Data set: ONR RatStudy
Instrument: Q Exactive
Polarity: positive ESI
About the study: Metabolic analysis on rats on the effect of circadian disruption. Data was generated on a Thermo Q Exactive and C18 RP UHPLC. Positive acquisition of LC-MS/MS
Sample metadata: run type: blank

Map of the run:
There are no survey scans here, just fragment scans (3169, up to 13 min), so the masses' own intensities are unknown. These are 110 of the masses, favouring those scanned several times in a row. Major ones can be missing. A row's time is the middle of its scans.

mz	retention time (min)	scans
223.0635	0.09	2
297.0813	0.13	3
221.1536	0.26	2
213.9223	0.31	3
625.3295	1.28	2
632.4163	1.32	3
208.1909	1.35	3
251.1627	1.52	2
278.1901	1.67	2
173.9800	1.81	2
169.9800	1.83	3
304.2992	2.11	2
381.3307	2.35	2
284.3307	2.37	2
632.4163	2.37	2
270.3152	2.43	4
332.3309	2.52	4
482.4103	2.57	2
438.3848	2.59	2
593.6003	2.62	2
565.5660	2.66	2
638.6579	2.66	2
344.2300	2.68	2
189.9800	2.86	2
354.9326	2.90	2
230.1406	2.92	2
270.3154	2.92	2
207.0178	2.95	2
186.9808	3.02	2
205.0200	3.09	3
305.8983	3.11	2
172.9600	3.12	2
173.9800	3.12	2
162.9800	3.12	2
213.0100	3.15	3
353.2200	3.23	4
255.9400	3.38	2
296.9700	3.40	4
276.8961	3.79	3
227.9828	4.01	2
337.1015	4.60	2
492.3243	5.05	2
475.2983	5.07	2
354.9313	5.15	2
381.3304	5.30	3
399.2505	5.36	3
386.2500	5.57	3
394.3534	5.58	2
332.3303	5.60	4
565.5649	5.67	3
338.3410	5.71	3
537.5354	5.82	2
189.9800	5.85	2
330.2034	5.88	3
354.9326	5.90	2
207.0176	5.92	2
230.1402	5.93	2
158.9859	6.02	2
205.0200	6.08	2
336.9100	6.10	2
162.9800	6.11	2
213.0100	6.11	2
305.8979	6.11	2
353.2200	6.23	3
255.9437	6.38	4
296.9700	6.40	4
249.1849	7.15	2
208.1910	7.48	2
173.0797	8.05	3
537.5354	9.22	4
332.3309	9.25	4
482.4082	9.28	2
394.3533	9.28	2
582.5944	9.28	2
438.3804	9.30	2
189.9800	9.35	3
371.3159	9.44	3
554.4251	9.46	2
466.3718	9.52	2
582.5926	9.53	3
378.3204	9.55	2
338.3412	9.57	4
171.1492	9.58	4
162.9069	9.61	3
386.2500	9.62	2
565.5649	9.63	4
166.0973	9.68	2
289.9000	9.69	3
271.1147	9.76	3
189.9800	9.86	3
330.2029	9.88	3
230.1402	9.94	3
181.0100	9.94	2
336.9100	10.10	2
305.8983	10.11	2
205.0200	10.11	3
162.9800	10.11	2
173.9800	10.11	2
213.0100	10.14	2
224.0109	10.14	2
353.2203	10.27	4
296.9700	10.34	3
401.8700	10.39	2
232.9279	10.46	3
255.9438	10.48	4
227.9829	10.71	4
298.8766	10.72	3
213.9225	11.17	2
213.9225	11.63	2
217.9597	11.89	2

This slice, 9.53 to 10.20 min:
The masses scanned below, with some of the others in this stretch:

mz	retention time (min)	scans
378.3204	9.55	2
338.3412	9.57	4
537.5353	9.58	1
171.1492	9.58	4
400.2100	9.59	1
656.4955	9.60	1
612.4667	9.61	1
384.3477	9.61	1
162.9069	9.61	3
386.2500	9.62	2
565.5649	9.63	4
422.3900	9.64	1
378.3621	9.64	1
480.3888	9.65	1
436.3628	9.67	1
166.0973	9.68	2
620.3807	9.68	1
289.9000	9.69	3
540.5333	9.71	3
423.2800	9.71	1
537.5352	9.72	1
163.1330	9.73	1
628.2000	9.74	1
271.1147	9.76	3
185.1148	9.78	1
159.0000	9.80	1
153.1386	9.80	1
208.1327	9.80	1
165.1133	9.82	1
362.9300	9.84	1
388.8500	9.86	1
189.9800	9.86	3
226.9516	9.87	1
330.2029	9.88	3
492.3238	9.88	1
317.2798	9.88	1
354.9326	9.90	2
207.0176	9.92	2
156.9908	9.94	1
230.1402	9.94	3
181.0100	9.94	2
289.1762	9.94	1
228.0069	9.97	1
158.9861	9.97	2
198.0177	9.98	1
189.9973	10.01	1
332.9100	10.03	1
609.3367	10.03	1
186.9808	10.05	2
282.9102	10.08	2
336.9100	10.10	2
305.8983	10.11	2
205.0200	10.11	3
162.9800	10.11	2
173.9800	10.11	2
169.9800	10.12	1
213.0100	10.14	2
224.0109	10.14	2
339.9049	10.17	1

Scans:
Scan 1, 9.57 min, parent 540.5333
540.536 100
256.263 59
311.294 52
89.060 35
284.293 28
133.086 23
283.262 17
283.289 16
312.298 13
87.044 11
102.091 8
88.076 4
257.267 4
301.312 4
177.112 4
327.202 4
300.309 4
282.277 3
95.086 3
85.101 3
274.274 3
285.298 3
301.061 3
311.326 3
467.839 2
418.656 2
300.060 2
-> Ion formula probably C34H70NO3+. Confidence 0.86.
Peaks: 85.101 C6H13+; 87.044 C4H7O2+; 88.076 C4H10NO+; 95.086 C7H11+; 102.091 C5H12NO+; 256.263 C16H34NO+; 274.274 C16H36NO2+; 282.277 C18H36NO+; 283.262 C18H35O2+; 284.293 C18H38NO+; 301.312 C19H41O2+; 311.294 C20H39O2+; 540.536 precursor

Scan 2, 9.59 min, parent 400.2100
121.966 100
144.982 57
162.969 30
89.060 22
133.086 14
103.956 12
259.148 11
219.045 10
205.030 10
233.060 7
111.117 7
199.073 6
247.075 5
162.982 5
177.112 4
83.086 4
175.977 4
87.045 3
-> Unassigned.

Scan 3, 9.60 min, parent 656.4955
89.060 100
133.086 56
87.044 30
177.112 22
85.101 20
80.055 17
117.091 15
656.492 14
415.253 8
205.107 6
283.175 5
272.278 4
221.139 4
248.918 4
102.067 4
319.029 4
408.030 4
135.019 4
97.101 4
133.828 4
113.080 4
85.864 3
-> Likely formula C33H66O11 ([M+NH4]+, ion C33H70NO11+). Confidence 0.81.
Peaks: 85.101 C6H13+; 87.044 C4H7O2+; 89.060 C4H9O2+; 117.091 C6H13O2+; 133.086 C6H13O3+; 177.112 C8H17O4+; 205.107 C9H17O5+; 221.139 C10H21O5+; 283.175 C12H27O7+; 415.253 C18H39O10+; 656.492 precursor
Ranked candidates for C33H66O11 [M+NH4]+: CCCCCCCCCCCCCOCCOCCOCCOCCOCCOCCOCCOCCOCCC(=O)OC (0.24); CCCCCCCCCCCCOCCOCCOCCOCCOCCOCCOCCOCCOCCC(=O)OCC (0.22); CCCCCCCCCCCCCOCCOCCOCCOCCOCCOCCOCCOCCOCCOC(C)=O (0.07); CCCCCCCCCCOCCOCCOCCOCCOCCOCCOCCOCCOCCC(=O)OC(C)(C)C (0.04); something else (0.43)

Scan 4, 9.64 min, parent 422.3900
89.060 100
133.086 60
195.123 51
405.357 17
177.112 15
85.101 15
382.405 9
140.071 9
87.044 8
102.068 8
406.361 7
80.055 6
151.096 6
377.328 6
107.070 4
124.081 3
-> Not annotated.

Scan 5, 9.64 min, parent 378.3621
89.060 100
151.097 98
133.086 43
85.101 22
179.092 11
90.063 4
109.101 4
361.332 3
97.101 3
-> No confident match or formula.

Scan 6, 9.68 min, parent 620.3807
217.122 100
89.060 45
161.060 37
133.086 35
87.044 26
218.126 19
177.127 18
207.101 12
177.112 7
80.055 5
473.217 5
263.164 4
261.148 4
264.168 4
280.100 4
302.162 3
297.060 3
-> Unassigned.

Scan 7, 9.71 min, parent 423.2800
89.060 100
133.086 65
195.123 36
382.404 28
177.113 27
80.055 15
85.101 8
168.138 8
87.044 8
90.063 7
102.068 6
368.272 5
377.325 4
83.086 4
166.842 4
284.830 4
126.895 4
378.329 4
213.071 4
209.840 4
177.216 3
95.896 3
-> No confident match or formula.

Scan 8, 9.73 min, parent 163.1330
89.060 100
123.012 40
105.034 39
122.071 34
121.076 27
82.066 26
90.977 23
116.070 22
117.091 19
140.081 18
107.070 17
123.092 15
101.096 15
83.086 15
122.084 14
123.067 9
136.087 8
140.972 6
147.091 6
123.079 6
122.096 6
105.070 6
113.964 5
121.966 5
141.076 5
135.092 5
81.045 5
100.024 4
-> Likely formula C8H18O3 ([M+H]+, ion C8H19O3+).

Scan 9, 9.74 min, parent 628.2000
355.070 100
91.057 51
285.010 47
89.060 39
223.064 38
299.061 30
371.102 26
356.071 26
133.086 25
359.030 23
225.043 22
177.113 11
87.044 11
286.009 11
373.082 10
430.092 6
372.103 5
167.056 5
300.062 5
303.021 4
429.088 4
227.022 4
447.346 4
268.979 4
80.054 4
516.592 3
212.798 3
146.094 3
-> Not annotated.

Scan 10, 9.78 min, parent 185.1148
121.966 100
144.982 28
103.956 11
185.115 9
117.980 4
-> Ion formula probably C8H18NaO3+. Another ion of the same compound would help confirm this. Much of the strong signal is not assigned to this ion.

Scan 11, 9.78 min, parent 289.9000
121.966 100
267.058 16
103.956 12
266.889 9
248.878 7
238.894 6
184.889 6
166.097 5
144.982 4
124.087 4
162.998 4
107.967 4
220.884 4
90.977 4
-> Reads as inorganic or metal-containing ion. Confidence 0.80.

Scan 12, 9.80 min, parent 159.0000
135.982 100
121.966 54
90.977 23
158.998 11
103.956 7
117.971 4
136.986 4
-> Reads as inorganic or metal-containing ion. Confidence 0.80.

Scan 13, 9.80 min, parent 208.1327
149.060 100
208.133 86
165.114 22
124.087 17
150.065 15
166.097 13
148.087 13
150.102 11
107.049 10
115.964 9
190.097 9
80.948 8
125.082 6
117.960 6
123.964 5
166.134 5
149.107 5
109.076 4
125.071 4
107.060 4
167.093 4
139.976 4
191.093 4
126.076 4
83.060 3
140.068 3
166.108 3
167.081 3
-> Ion formula probably C12H18NO2+. This spectrum alone may not be enough to confirm it. Confidence 0.64.
Peaks: 107.049 C7H7O+; 149.060 C9H9O2+; 208.133 precursor

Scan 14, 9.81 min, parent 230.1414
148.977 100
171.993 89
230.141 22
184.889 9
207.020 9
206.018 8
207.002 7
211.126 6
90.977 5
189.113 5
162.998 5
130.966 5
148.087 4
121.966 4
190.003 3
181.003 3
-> Ion formula probably C12H16N5+. This scan alone may not settle the call. Much of the strong signal is not assigned to this ion.

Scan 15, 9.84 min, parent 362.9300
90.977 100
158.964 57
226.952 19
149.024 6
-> Reads as salt cluster ion. Confidence 0.97.

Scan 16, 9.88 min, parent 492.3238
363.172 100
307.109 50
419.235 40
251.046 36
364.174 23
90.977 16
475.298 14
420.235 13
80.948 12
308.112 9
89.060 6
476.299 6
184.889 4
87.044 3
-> [M+NH4]+ of C28H43O4P; a weak lead is bis(2,4-ditert-butylphenyl) hydrogen phosphate, CC(C)(C)c1ccc(OP(=O)(O)Oc2ccc(C(C)(C)C)cc2C(C)(C)C)c(C(C)(C)C)c1 or something close to it. Confidence 0.51. Likely class: Organic phosphoric acids and derivatives.
Peaks: 251.046 C12H12O4P+; 307.109 C16H20O4P+; 363.172 C20H28O4P+; 419.235 C24H36O4P+; 475.298 C28H44O4P+
Ranked candidates for C28H43O4P [M+NH4]+: bis(2,4-ditert-butylphenyl) hydrogen phosphate, CC(C)(C)c1ccc(OP(=O)(O)Oc2ccc(C(C)(C)C)cc2C(C)(C)C)c(C(C)(C)C)c1 (0.37); bis(2,6-ditert-butylphenyl) hydrogen phosphate, CC(C)(C)c1cccc(C(C)(C)C)c1OP(=O)(O)Oc1c(C(C)(C)C)cccc1C(C)(C)C (0.04); bis(3,5-ditert-butylphenyl) hydrogen phosphate, CC(C)(C)c1cc(OP(=O)(O)Oc2cc(C(C)(C)C)cc(C(C)(C)C)c2)cc(C(C)(C)C)c1 (0.03); something else (0.56)

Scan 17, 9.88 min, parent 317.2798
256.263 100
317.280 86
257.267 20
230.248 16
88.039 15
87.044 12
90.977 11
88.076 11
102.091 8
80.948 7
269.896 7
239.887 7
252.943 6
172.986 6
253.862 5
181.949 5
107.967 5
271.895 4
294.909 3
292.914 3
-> Ranked ion formulas (unconfirmed): C17H37N2O3+, score 0.18.

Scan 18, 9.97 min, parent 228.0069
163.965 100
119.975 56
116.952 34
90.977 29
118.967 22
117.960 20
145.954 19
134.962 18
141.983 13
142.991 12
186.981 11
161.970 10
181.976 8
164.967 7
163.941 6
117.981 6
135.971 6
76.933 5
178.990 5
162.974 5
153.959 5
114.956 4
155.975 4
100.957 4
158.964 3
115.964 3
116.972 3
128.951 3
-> Reads as inorganic or metal-containing ion. Confidence 0.80.

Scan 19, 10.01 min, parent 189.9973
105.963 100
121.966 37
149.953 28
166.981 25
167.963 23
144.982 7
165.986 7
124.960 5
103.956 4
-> Reads as inorganic or metal-containing ion. Confidence 0.80.

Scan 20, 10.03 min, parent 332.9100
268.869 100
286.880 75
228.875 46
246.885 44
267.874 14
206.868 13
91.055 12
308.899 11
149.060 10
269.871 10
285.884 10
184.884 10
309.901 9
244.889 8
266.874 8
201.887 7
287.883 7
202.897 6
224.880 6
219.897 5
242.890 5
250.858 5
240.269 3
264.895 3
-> Reads as inorganic or metal-containing ion. Confidence 0.80.

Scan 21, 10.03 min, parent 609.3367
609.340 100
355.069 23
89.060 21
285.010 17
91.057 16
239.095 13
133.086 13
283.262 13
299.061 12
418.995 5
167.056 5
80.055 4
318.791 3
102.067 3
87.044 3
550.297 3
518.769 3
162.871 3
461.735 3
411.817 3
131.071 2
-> Ion formula probably C34H50NaO8+. Another ion of the same compound would help confirm this.

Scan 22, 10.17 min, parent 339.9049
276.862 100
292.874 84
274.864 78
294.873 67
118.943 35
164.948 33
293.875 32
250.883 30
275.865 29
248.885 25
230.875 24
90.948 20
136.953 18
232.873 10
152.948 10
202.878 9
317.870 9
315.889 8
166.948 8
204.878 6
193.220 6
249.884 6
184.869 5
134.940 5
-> Reads as inorganic or metal-containing ion. Confidence 0.80.

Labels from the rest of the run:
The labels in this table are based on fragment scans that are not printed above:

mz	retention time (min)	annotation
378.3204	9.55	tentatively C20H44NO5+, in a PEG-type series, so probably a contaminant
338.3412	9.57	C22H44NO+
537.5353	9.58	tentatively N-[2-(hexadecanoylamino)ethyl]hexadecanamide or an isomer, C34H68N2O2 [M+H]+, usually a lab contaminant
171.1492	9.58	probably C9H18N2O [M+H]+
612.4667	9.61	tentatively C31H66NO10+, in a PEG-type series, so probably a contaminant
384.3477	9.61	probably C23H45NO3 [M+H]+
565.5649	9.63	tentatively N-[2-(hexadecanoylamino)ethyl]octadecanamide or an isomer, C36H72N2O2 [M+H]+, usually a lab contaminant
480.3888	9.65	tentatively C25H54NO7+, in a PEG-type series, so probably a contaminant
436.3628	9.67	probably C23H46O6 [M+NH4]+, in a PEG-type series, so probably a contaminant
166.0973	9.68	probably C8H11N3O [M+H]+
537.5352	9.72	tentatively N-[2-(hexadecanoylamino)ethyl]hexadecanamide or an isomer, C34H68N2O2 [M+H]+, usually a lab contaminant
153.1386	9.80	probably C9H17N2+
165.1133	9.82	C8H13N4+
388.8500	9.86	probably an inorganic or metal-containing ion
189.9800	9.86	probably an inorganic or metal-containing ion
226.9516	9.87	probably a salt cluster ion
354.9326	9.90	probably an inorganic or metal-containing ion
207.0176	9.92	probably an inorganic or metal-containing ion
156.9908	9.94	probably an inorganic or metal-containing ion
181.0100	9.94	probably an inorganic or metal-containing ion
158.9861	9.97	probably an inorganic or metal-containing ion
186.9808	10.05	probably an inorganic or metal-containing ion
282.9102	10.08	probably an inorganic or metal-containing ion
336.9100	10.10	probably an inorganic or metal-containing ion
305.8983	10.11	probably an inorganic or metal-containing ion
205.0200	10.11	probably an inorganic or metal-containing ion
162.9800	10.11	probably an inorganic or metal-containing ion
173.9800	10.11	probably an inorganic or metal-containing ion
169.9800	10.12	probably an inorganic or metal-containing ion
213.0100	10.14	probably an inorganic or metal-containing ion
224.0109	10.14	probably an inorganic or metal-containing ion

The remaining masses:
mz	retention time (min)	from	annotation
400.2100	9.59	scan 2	unknown
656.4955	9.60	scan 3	probably C33H66O11 [M+NH4]+, in a PEG-type series, so probably a contaminant
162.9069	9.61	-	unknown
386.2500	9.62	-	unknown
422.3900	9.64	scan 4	unknown
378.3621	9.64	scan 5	unknown
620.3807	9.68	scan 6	unknown
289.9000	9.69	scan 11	probably an inorganic or metal-containing ion
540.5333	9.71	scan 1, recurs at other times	tentatively C34H70NO3+ (perhaps background, or a peak's tail)
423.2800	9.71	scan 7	unknown
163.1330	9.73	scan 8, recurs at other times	probably C8H18O3 [M+H]+ (perhaps background, or a peak's tail)
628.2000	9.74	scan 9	unknown
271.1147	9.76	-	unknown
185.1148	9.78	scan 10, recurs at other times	tentatively C8H18NaO3+ (the spectrum may be mixed) (perhaps background, or a peak's tail)
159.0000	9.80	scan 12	probably an inorganic or metal-containing ion
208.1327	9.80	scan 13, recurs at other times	tentatively C12H18NO2+ (perhaps background, or a peak's tail)
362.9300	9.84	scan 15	probably a salt cluster ion
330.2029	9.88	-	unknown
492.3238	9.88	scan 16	tentatively bis(2,4-ditert-butylphenyl) hydrogen phosphate or an isomer, C28H43O4P [M+NH4]+, usually a lab contaminant
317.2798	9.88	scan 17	unknown
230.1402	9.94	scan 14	tentatively C12H16N5+ (the spectrum may be mixed)
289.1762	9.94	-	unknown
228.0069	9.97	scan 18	probably an inorganic or metal-containing ion
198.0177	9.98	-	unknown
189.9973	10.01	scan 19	probably an inorganic or metal-containing ion
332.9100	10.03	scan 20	probably an inorganic or metal-containing ion
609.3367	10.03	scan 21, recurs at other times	tentatively C34H50NaO8+ (perhaps background, or a peak's tail)
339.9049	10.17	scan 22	probably an inorganic or metal-containing ion